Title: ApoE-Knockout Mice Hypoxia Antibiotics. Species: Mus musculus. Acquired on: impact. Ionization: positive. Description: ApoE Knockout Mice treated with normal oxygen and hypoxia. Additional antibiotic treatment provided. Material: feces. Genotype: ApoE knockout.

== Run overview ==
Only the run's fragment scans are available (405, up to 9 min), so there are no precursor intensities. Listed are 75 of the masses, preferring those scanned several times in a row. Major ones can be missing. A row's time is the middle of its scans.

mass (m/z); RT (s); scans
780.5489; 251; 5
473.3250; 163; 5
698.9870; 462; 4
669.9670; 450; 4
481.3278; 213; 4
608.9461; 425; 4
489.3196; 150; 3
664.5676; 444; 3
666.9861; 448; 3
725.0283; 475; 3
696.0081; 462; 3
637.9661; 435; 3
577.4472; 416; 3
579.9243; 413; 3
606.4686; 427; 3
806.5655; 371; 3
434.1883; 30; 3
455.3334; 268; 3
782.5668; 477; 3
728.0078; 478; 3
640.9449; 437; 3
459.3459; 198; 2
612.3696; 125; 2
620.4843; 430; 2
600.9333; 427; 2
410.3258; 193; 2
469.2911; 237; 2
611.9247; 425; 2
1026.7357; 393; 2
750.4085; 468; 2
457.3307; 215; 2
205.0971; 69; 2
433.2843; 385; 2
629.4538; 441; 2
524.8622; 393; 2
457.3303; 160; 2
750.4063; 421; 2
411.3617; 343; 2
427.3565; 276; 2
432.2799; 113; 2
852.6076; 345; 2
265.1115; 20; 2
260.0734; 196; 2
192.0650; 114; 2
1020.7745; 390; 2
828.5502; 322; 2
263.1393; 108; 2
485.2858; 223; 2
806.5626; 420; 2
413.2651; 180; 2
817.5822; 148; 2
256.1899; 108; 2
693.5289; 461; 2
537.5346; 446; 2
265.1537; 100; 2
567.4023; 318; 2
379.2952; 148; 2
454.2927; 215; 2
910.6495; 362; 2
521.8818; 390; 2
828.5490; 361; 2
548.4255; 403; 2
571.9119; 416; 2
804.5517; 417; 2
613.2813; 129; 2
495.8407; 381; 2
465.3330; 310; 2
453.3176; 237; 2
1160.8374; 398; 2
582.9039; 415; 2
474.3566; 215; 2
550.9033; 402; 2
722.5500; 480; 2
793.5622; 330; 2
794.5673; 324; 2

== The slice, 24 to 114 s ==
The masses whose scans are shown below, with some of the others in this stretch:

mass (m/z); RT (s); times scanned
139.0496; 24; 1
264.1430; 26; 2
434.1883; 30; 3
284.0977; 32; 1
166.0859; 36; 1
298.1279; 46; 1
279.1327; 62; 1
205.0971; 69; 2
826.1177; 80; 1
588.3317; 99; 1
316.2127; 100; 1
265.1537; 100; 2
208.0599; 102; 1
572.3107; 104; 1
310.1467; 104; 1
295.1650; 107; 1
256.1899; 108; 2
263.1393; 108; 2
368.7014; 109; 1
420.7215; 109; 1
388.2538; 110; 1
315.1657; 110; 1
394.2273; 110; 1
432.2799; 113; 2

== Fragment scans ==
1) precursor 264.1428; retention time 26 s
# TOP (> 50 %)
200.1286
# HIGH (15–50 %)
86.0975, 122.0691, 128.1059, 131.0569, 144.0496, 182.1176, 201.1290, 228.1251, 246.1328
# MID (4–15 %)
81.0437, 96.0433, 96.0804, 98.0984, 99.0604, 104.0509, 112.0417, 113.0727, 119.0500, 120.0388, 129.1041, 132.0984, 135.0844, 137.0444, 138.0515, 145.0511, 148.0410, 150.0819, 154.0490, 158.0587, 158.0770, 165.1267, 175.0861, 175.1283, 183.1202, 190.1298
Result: Ion formula C11H22NO6+; adduct and structure open. A better scan would help confirm this.

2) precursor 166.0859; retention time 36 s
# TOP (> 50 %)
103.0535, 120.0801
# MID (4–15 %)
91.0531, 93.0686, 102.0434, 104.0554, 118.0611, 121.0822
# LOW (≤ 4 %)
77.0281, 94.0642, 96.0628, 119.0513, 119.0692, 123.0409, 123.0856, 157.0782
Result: [M+H]+ of C9H11NO2, probably Phenylalanine, NC(Cc1ccccc1)C(=O)O. A better scan would help confirm this. Confidence 0.90.
Annotated peaks: 120.0801 C8H10N+ phenylalanine immonium; 103.0535 C8H7+; 93.0686 C7H9+ (*Cc1ccccc1); 91.0531 C7H7+ benzyl/tropylium
Candidates for C9H11NO2 [M+H]+, with the chance of each: 90% Phenylalanine, NC(Cc1ccccc1)C(=O)O; 10% not listed

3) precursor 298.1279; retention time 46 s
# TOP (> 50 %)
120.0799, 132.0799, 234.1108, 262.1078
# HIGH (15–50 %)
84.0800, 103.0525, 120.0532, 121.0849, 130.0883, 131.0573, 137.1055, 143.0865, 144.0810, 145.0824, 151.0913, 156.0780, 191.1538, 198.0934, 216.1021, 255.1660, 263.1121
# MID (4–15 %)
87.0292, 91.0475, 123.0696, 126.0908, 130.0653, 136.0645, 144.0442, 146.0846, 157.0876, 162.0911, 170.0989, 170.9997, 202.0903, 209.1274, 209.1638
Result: Ion formula C14H20NO6+; adduct and structure open.

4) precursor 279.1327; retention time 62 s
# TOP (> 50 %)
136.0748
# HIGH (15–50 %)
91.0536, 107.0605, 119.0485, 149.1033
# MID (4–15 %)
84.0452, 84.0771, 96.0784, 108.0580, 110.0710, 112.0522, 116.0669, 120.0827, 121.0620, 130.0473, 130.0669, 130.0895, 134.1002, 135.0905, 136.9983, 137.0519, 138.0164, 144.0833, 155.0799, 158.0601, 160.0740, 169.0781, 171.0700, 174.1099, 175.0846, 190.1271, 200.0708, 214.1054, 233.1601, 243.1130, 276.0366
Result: C14H19N2O4+; most likely C14H18N2O4 as [M+H]+. No structure assigned. A better scan would help confirm this. Confidence 0.85.
Annotated peaks: 158.0601 C10H8NO+; 155.0799 C7H11N2O2+; 136.0748 C8H10NO+; 135.0905 C8H11N2+; 119.0485 C8H7O+; 107.0605 C6H7N2+; 91.0536 C7H7+

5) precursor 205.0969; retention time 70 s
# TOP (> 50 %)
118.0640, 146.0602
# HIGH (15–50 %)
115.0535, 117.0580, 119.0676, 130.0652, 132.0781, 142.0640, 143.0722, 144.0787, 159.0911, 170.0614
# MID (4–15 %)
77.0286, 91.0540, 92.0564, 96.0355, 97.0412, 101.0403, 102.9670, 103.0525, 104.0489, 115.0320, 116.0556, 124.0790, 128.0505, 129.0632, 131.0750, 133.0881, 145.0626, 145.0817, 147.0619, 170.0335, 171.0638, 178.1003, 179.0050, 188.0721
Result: C11H13N2O2+; most likely C11H12N2O2 as [M+H]+. No structure assigned. A better scan would help confirm this. Confidence 0.92.
Annotated peaks: 159.0911 C10H11N2+; 146.0602 C9H8NO+; 143.0722 C10H9N+•; 142.0640 C10H8N+; 130.0652 C9H8N+; 118.0640 C8H8N+; 115.0535 C9H7+; 104.0489 C7H6N+; 91.0540 C7H7+

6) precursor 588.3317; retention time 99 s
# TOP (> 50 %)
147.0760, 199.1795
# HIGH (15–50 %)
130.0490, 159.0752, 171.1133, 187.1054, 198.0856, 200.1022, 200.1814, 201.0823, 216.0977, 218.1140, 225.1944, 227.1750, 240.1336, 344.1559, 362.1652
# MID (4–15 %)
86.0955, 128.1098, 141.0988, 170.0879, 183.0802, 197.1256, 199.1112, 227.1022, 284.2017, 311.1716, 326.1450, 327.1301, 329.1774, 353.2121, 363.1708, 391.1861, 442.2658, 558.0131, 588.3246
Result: Ion formula probably C25H46N7O9+. A better scan would help confirm this. Confidence 0.64.
Annotated peaks: 362.1652 C13H24N5O7+; 353.2121 C12H29N6O6+; 344.1559 C13H22N5O6+; 329.1774 C9H25N6O7+; 327.1301 C15H21NO7+•; 326.1450 C13H20N5O5+; 240.1336 C11H18N3O3+; 227.1750 C12H23N2O2+; 225.1944 C13H25N2O+; 218.1140 C9H12N7+; 200.1022 C8H14N3O3+; 199.1795 C11H23N2O+; 199.1112 C14H15O+; 198.0856 C8H12N3O3+; 197.1256 C8H15N5O+•; 183.0802 C13H11O+; 159.0752 C6H11N2O3+; 147.0760 C5H11N2O3+; 130.0490 C5H8NO3+; 86.0955 C5H12N+

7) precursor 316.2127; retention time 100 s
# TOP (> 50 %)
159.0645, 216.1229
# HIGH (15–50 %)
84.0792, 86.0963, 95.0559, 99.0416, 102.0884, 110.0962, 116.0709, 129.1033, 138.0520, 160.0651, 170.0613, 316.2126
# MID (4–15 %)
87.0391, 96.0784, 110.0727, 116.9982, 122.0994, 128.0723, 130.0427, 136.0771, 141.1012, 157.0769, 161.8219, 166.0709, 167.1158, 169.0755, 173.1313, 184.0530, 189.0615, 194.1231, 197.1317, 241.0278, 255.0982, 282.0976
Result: Ion formula probably C16H30NO5+. A better scan would help confirm this.

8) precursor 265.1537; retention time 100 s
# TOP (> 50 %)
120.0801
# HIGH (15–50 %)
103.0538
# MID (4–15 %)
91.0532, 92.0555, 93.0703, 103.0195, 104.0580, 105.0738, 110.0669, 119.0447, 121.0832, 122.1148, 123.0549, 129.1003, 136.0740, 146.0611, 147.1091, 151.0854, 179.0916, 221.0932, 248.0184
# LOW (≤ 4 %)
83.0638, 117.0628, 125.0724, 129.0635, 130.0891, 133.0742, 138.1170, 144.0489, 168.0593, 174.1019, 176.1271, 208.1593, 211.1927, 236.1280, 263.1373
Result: C14H21N2O3+; most likely C14H20N2O3 as [M+H]+. No structure assigned. Confidence 0.90.
Annotated peaks: 151.0854 C8H11N2O+; 123.0549 C6H7N2O+; 120.0801 C8H10N+; 119.0447 C3H7N2O3+; 103.0538 C8H7+; 93.0703 C7H9+; 91.0532 C7H7+

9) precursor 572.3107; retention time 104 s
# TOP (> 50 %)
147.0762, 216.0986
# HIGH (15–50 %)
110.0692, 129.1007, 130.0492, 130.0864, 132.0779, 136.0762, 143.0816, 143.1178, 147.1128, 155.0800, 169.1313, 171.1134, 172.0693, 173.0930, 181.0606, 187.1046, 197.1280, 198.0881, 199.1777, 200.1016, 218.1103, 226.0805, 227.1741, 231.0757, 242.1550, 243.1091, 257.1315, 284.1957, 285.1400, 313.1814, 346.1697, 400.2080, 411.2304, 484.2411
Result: Ion formula probably C25H43N6O9+. What was isolated is the M+1 isotope of that ion. Confidence 0.61.

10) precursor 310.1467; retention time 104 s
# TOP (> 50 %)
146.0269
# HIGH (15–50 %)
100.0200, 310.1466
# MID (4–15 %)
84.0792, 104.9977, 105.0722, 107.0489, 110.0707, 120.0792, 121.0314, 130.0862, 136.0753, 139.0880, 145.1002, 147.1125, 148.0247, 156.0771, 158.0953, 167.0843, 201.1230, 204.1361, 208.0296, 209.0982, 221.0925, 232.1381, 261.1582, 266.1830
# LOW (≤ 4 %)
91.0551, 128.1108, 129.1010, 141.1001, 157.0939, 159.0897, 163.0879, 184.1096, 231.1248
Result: Ion formula probably C16H24NO3S+. Confidence 0.54.
Annotated peaks: 310.1466 C16H24NO3S+ precursor; 209.0982 C12H17OS+; 167.0843 C13H11+; 158.0953 C11H12N+; 146.0269 C5H8NO2S+; 145.1002 C11H13+; 136.0753 C8H10NO+; 130.0862 C6H12NO2+; 121.0314 C4H9O2S+; 107.0489 C7H7O+; 105.0722 C5H13S+
Candidates for C16H23NO3S [M+H]+, with the chance of each: 34% CCC(C)(C)c1ccc(OCC2NC(C(=O)O)CS2)cc1; 66% not listed

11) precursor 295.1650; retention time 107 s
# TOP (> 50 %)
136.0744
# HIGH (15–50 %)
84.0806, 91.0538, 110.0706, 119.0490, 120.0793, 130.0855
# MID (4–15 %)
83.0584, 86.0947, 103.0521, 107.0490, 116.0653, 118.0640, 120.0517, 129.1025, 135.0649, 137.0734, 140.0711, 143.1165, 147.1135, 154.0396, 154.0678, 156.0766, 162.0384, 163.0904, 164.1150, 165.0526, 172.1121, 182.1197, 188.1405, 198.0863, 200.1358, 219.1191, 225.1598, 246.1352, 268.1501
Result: C15H23N2O4+; most likely C15H22N2O4 as [M+H]+. No structure assigned. Confidence 0.82.
Annotated peaks: 225.1598 C12H21N2O2+; 172.1121 C12H14N+; 143.1165 C7H15N2O+; 136.0744 C8H10NO+; 135.0649 C5H11O4+; 130.0855 C6H12NO2+; 129.1025 C6H13N2O+; 119.0490 C8H7O+; 118.0640 C8H8N+; 107.0490 C7H7O+; 91.0538 C7H7+; 84.0806 C5H10N+

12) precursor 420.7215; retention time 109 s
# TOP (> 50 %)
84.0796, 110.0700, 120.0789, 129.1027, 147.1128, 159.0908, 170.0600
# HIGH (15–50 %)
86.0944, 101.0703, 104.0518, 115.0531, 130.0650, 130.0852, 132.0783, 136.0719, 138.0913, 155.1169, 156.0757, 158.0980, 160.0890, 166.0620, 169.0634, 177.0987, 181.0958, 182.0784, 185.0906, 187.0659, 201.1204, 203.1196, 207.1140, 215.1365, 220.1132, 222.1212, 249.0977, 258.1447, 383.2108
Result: Small ions: 159.0908 C10H11N2+, 156.0757 C6H10N3O2+, 155.1169 C8H15N2O+, 147.1128 C6H15N2O2+, 138.0913 C8H12NO+, 130.0650 C9H8N+, 101.0703 C4H9N2O+. Often a marker: 159.0908 (tryptophan immonium), 130.0650 (indole methylene); isomers are possible.

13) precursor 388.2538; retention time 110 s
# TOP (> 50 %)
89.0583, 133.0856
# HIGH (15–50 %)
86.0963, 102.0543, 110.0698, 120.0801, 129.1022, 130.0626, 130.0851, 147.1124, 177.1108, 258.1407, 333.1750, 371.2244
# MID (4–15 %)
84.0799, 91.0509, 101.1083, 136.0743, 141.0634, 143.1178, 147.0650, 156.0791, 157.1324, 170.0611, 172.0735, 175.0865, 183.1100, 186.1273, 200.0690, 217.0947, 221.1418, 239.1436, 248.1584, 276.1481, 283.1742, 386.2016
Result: Ion formula probably C16H38NO9+.

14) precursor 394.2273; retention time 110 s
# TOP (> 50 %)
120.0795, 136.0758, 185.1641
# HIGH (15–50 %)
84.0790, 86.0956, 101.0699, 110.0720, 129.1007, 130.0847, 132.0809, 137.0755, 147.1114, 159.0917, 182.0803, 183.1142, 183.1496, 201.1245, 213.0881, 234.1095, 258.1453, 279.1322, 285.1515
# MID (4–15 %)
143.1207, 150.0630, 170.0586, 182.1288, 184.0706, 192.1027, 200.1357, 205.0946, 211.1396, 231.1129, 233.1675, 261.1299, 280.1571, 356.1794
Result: Small ions: 136.0758 C8H10NO+, 86.0956 C5H12N+. Often a marker: 136.0758 (tyrosine immonium); isomers are possible.

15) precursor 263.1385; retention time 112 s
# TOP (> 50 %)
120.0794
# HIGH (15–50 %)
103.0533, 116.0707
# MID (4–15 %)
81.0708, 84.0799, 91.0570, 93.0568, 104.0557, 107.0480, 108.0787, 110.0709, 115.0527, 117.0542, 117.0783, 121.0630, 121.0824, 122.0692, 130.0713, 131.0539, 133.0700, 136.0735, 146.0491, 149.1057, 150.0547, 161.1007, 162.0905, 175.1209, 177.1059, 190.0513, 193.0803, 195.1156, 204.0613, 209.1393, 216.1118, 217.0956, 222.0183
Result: C14H19N2O3+; most likely C14H18N2O3 as [M+H]+. No structure assigned. Confidence 0.92.
Annotated peaks: 217.0956 C12H13N2O2+; 162.0905 C10H12NO+; 150.0547 C8H8NO2+; 149.1057 C9H13N2+; 120.0794 C8H10N+; 117.0542 C5H9O3+; 116.0707 C5H10NO2+; 107.0480 C7H7O+; 103.0533 C8H7+; 84.0799 C5H10N+

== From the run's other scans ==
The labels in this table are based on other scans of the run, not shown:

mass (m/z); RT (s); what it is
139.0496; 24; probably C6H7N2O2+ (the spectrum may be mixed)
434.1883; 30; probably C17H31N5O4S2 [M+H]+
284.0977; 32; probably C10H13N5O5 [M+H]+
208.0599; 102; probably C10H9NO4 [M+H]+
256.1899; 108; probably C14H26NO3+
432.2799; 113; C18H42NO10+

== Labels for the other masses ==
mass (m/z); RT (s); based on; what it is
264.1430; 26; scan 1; probably C11H22NO6+
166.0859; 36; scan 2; likely Phenylalanine, C9H11NO2 [M+H]+
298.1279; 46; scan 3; probably C14H20NO6+
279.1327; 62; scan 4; probably C14H18N2O4 [M+H]+
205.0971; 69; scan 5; probably C11H12N2O2 [M+H]+
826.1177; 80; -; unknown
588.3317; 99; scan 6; tentatively C25H46N7O9+
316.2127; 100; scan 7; tentatively C16H30NO5+
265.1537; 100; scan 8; probably C14H20N2O3 [M+H]+
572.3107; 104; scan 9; perhaps an isotope peak of C25H43N6O9+
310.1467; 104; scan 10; tentatively C16H24NO3S+
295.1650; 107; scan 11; probably C15H22N2O4 [M+H]+
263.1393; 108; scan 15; probably C14H18N2O3 [M+H]+
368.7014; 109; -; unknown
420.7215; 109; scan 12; unknown
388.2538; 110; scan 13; tentatively C16H38NO9+
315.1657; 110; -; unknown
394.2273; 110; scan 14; unknown